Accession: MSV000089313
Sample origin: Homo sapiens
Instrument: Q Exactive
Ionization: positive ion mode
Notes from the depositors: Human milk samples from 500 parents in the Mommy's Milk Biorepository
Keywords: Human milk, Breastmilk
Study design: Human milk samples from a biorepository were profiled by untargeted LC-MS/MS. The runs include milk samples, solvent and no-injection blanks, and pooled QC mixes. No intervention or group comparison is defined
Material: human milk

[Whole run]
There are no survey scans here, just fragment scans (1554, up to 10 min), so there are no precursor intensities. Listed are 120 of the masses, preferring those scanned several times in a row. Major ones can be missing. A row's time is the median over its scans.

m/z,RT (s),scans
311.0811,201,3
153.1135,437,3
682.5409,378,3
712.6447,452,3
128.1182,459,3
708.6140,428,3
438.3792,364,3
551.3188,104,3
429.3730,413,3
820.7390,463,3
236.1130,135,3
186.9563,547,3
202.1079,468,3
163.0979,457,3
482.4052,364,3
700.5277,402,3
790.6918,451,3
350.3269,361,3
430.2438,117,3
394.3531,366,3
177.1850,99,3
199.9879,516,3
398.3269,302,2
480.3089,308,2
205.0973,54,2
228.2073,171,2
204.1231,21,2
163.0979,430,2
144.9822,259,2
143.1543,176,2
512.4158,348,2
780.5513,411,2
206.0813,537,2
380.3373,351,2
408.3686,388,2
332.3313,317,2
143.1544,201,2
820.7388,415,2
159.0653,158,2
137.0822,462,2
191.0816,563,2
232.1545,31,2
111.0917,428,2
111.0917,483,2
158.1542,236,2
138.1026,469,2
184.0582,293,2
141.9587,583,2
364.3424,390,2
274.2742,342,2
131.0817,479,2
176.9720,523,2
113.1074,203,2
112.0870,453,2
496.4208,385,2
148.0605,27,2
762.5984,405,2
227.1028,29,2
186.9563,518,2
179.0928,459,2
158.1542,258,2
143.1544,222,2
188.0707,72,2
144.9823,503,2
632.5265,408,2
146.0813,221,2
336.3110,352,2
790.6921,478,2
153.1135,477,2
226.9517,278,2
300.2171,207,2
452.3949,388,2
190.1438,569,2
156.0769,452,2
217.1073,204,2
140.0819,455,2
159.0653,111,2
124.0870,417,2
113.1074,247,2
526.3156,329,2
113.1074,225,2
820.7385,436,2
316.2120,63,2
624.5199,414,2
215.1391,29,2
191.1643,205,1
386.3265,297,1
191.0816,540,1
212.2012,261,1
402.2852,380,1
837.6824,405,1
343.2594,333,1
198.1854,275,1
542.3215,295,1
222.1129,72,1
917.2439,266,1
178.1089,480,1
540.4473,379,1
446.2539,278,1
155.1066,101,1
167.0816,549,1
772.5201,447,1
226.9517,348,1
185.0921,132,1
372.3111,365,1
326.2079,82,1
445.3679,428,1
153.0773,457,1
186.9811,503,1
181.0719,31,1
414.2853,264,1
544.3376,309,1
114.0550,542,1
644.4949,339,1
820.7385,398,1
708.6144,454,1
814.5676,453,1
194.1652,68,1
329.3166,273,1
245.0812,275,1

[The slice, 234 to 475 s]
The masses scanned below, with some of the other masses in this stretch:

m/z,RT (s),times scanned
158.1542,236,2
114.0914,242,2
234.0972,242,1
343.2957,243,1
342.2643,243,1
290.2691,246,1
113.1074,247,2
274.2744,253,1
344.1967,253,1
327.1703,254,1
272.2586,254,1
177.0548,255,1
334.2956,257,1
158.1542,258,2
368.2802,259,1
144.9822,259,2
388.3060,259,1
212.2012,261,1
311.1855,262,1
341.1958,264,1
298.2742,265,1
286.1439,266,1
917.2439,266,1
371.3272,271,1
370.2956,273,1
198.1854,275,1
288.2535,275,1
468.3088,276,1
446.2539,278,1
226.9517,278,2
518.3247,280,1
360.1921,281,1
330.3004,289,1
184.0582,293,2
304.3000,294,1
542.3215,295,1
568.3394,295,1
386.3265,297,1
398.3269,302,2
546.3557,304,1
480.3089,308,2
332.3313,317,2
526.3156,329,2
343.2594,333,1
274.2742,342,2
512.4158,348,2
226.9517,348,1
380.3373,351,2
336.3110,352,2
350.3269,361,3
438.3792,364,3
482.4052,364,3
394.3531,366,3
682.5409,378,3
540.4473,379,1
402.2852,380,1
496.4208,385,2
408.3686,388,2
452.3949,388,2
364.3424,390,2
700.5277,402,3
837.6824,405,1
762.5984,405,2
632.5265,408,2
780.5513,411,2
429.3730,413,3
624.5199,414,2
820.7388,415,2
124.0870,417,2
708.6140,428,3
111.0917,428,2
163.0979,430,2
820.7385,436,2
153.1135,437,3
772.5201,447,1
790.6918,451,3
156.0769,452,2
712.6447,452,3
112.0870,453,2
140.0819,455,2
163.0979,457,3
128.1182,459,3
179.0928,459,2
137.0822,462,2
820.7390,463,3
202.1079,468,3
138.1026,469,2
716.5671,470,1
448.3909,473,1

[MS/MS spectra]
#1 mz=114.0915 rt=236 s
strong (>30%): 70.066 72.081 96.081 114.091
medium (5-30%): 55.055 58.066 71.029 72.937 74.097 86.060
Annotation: Ion C6H12NO+, likely [M+H]+ of C6H11NO; structure open. (p = 0.74)

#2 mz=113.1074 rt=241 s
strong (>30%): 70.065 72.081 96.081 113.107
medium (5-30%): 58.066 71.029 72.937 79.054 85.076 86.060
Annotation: Ion formula C6H13N2+; adduct and structure open. (p = 1.00)

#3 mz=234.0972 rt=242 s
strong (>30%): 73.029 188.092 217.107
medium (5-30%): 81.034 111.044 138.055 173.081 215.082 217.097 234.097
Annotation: Ion formula C9H16NO6+; adduct and structure open. (p = 0.97).
Chance of each structure for C9H15NO6 [M+H]+: 0.17 2-[bis(2-formyloxyethyl)amino]ethyl formate, O=COCCN(CCOC=O)CCOC=O | 0.04 2-[(1-carboxy-2-methylpropyl)amino]butanedioic acid, CC(C)C(NC(CC(=O)O)C(=O)O)C(=O)O | 0.03 2-[[(1S)-1-carboxyethyl]amino]hexanedioic acid, CC(NC(CCCC(=O)O)C(=O)O)C(=O)O | 0.76 not listed

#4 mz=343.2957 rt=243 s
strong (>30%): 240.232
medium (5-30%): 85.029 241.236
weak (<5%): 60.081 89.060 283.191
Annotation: Ion formula C19H39N2O3+; adduct and structure open. (p = 1.00) Likely class: Carboxylic acids and derivatives.

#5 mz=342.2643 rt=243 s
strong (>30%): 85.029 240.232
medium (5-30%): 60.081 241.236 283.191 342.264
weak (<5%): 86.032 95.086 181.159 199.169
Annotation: Lipid: CAR 12:1 (C19H35NO4, [M+H]+). The chain is known only by its carbons and double bonds.

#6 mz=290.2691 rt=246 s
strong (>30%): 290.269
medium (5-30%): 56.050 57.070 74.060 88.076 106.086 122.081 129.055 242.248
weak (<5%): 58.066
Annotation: Ion formula C16H36NO3+; adduct and structure open. (p = 0.98)

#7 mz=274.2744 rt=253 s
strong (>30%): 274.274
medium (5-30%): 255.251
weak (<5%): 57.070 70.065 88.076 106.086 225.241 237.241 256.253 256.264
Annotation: Losses from the precursor: H2O to 256.264. Best ion formula, uncertain: C16H36NO2+.

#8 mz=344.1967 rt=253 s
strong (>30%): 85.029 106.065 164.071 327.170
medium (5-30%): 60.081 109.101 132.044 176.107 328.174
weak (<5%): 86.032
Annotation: Ion C19H26N3O3+, likely [M+NH4]+ of C19H22N2O3; structure open. (p = 0.95). Likely class: Benzene and substituted derivatives.
Chance of each structure for C19H22N2O3 [M+NH4]+: 0.47 COC(=O)Nc1ccc(Cc2ccc(NC(=O)C(C)C)cc2)cc1 | 0.04 CCCC(=O)Nc1ccc(Cc2ccc(NC(=O)OC)cc2)cc1 (in silico) | 0.49 not listed

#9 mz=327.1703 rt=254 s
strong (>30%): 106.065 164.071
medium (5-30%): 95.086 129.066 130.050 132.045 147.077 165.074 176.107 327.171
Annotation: Elutes with scan 8, and together they fit one molecule, C19H22N2O3, as [M+NH4]+ there and [M+H]+ here. So this ion is probably C19H23N2O3+.
Chance of each structure for C19H22N2O3 [M+H]+: 0.44 COC(=O)Nc1ccc(Cc2ccc(NC(=O)C(C)C)cc2)cc1 | 0.56 not listed

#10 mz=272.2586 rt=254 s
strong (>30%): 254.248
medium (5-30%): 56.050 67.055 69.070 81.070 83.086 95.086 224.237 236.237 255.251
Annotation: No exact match. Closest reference: SPB 17:1;O2 ([M+H]+ 286.2741), shifted by -14.0157 (-CH2). Ion C16H34NO2+, neutral C16H33NO2. Most simply one CH2 fewer (demethylated form or lower homolog), position undetermined. The link is tentative.

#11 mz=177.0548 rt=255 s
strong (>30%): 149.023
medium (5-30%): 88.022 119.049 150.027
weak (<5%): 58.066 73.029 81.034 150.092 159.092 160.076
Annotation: Ion formula C10H9O3+; adduct and structure open. May be an in-source fragment. (p = 0.96)

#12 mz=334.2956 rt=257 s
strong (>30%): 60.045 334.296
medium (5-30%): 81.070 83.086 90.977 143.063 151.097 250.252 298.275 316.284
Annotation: Ion formula C18H40NO4+; adduct and structure open. (p = 0.97)

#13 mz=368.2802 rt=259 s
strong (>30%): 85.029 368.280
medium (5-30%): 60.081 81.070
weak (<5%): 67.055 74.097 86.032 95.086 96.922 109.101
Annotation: Ion formula C21H38NO4+; adduct and structure open. (p = 1.00) Likely class: Fatty Acyls.

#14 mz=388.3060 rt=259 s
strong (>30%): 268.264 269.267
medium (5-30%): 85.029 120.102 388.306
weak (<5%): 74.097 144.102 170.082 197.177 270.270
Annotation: By mass alone: 120.102 C5H14NO2+, 85.029 C4H5O2+. Formula: undetermined. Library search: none.

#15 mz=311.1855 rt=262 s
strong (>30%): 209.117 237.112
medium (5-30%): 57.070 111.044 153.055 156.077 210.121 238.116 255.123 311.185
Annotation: Ion C17H27O5+, likely [M+H]+ of C17H26O5; structure open. (p = 0.81)

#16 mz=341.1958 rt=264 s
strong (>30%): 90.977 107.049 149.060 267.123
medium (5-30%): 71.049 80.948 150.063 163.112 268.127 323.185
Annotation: Ion C18H29O6+, likely [M+H]+ of C18H28O6; structure open. (p = 0.94). Likely class: Benzene and substituted derivatives.
Chance of each structure for C18H28O6 [M+H]+: 0.21 CC(C)(C)c1cc(CCC(=O)OCC(CO)(CO)CO)ccc1O (in silico) | 0.79 not listed

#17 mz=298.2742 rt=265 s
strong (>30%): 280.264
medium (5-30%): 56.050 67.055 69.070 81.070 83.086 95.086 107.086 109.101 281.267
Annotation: Ion C18H36NO2+, likely [M+H]+ of C18H35NO2; structure open. (p = 0.92)

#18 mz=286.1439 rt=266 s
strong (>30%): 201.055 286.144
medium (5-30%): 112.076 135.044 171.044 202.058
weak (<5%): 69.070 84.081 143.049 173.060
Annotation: C17H19NO3, seen as [M+H]+. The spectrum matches Piperine, O=C(C=CC=Cc1ccc2c(c1)OCO2)N1CCCCC1 (MSI level 2). Class: Alkaloids and derivatives.

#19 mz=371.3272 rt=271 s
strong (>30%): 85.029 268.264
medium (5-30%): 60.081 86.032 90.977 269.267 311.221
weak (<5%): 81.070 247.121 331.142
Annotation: Ion formula C21H43N2O3+; adduct and structure open. (p = 1.00) Likely class: Carboxylic acids and derivatives.

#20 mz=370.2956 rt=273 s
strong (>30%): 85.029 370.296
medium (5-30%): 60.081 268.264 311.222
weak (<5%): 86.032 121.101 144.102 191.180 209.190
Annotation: CAR 14:1, C21H39NO4, [M+H]+; acylcarnitine by its class-specific fragments.

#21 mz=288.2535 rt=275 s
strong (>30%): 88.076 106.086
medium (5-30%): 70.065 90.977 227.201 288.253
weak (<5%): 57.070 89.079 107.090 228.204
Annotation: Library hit: Lauryl diethanolamide; C16H33NO3; [M+H]+; C(=O)(CCCCCCCCCCC)N(CCO)CCO. Branching and double-bond position are not determined by this spectrum. Class: Lipids and lipid-like molecules > Fatty Acyls.

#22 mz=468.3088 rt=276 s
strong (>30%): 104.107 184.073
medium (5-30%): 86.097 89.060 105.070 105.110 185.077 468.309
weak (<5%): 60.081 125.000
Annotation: LPC 14:0, C22H46NO7P, [M+H]+; lysophosphatidylcholine by its class-specific fragments.

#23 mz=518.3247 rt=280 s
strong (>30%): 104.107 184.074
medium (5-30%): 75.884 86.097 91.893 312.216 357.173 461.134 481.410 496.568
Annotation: [M+H]+ of LPC 18:3, C26H48NO7P (rule-based lipid annotation).

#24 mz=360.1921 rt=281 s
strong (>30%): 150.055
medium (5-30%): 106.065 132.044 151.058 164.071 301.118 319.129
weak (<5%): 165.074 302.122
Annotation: Ion C19H26N3O4+, likely [M+NH4]+ of C19H22N2O4; structure open. (p = 0.98). Likely class: Benzene and substituted derivatives.
Chance of each structure for C19H22N2O4 [M+NH4]+: 0.21 COC(=O)Nc1ccc(Cc2ccc(NC(=O)OC(C)C)cc2)cc1 (in silico) | 0.05 CCCOC(=O)Nc1ccc(Cc2ccc(NC(=O)OC)cc2)cc1 | 0.74 not listed

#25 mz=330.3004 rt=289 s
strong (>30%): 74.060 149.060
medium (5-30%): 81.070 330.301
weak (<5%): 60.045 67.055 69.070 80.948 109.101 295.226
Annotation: Ion formula C19H40NO3+; adduct and structure open. (p = 1.00)

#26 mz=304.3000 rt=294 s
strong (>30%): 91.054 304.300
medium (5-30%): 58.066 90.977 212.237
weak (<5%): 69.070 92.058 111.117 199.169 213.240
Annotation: [M]+ of C21H38N: Benzododecinium, CCCCCCCCCCCC[N+](C)(C)Cc1ccccc1, or an isomer much like it. (p = 0.92) Likely class: Benzene and substituted derivatives.

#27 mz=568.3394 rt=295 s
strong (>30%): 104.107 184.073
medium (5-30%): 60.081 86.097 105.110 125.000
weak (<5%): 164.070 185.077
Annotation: [M+H]+ of LPC 22:6, C30H50NO7P (rule-based lipid annotation).

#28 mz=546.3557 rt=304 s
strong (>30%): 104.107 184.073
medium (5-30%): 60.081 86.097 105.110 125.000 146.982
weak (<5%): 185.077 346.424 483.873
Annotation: A weak lead: LPC 20:3, C28H52NO7P, [M+H]+. (p = 0.70)

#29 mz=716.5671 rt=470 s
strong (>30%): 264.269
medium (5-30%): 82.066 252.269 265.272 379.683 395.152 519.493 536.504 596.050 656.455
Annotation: Ion C40H78NO9+, likely [M+H]+ of C40H77NO9; structure open. (p = 0.89) Likely class: Sphingolipids.

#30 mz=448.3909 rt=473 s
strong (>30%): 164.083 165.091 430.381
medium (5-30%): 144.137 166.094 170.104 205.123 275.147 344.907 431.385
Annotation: Losses from the precursor: H2O to 430.381. By mass alone: 165.091 C10H13O2+. Candidate ion formulas, none certain: C27H50N3O2+, score 0.56. The first would be C27H49N3O2 as [M+H]+. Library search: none.

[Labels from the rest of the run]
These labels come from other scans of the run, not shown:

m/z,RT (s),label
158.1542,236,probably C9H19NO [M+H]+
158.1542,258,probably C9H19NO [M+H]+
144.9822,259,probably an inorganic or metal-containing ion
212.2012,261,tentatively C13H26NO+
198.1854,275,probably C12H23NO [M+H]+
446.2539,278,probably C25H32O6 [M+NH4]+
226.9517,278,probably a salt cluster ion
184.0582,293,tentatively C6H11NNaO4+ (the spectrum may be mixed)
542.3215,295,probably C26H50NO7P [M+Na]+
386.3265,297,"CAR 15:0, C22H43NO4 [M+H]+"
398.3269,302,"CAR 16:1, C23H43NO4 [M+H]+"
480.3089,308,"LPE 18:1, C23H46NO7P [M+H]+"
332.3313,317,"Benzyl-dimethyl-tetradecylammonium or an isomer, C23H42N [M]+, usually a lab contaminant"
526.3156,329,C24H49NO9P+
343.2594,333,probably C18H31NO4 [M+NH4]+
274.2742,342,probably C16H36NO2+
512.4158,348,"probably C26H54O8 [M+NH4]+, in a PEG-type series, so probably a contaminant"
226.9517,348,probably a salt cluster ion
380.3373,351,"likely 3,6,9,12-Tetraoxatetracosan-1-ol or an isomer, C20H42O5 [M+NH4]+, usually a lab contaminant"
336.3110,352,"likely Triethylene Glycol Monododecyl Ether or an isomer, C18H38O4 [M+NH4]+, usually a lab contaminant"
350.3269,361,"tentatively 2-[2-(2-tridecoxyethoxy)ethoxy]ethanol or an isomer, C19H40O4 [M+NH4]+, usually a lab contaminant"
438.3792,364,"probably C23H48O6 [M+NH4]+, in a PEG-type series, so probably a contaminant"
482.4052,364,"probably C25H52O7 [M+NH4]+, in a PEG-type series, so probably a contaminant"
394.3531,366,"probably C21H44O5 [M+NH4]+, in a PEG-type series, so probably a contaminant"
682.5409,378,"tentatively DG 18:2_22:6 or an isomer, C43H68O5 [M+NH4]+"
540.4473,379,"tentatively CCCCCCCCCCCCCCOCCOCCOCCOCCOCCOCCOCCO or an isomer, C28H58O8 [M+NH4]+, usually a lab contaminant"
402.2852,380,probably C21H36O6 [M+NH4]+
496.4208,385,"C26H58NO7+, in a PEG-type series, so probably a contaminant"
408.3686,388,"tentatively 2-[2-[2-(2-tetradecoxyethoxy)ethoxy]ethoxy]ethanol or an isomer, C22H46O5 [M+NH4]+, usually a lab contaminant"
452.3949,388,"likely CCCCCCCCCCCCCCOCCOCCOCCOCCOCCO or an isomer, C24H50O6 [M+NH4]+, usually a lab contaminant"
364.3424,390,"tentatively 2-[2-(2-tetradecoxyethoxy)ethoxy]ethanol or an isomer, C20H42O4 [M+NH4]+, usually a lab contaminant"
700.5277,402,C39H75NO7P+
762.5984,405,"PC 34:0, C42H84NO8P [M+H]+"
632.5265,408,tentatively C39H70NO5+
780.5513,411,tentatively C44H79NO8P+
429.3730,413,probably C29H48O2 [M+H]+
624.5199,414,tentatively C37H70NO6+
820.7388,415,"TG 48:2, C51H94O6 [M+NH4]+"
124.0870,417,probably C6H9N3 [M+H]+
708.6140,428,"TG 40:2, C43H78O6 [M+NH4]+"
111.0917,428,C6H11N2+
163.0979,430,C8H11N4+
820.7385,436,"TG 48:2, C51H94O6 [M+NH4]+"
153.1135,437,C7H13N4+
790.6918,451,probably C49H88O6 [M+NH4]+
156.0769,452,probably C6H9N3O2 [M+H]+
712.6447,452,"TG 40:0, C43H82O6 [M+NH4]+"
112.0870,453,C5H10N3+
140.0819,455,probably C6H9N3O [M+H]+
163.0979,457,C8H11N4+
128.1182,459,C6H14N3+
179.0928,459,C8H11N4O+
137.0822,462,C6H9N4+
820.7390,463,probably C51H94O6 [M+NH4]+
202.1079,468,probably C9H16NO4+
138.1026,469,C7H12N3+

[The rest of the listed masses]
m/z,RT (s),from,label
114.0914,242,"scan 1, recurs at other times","probably C6H11NO [M+H]+ (perhaps background, or a peak's tail)"
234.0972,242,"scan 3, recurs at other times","C9H16NO6+ (perhaps background, or a peak's tail)"
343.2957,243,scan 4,C19H39N2O3+
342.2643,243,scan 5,"CAR 12:1, C19H35NO4 [M+H]+"
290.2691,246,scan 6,C16H36NO3+
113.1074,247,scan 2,C6H13N2+
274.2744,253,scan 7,tentatively C16H36NO2+
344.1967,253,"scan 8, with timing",probably [M+NH4]+ of the molecule that gives 327.1703 (C19H22N2O3)
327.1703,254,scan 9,probably C19H22N2O3 [M+H]+
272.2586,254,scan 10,probably C16H33NO2 [M+H]+
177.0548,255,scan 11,probably C10H9O3+
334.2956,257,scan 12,C18H40NO4+
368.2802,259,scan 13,C21H38NO4+
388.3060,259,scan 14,unassigned
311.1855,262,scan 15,probably C17H26O5 [M+H]+
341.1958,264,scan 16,probably C18H28O6 [M+H]+
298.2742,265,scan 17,probably C18H35NO2 [M+H]+
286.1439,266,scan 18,"putatively Piperine, C17H19NO3 [M+H]+"
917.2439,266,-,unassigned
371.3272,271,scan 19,C21H43N2O3+
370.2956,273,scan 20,"CAR 14:1, C21H39NO4 [M+H]+"
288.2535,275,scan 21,"putatively Lauryl diethanolamide or an isomer, C16H33NO3 [M+H]+, usually a lab contaminant"
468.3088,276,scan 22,"LPC 14:0, C22H46NO7P [M+H]+"
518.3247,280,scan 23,"LPC 18:3, C26H48NO7P [M+H]+"
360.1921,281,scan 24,probably C19H22N2O4 [M+NH4]+
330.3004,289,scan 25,C19H40NO3+
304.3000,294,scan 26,"Benzododecinium or an isomer, C21H38N [M]+, usually a lab contaminant"
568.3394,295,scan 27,"LPC 22:6, C30H50NO7P [M+H]+"
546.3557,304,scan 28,"tentatively LPC 20:3, C28H52NO7P [M+H]+"
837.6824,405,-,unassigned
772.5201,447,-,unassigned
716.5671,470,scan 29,probably C40H77NO9 [M+H]+
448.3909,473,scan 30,unassigned

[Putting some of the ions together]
- At 254 s, 2 masses probably come from one molecule, C19H22N2O3: 327.1703 [M+H]+ and 344.1967 [M+NH4]+.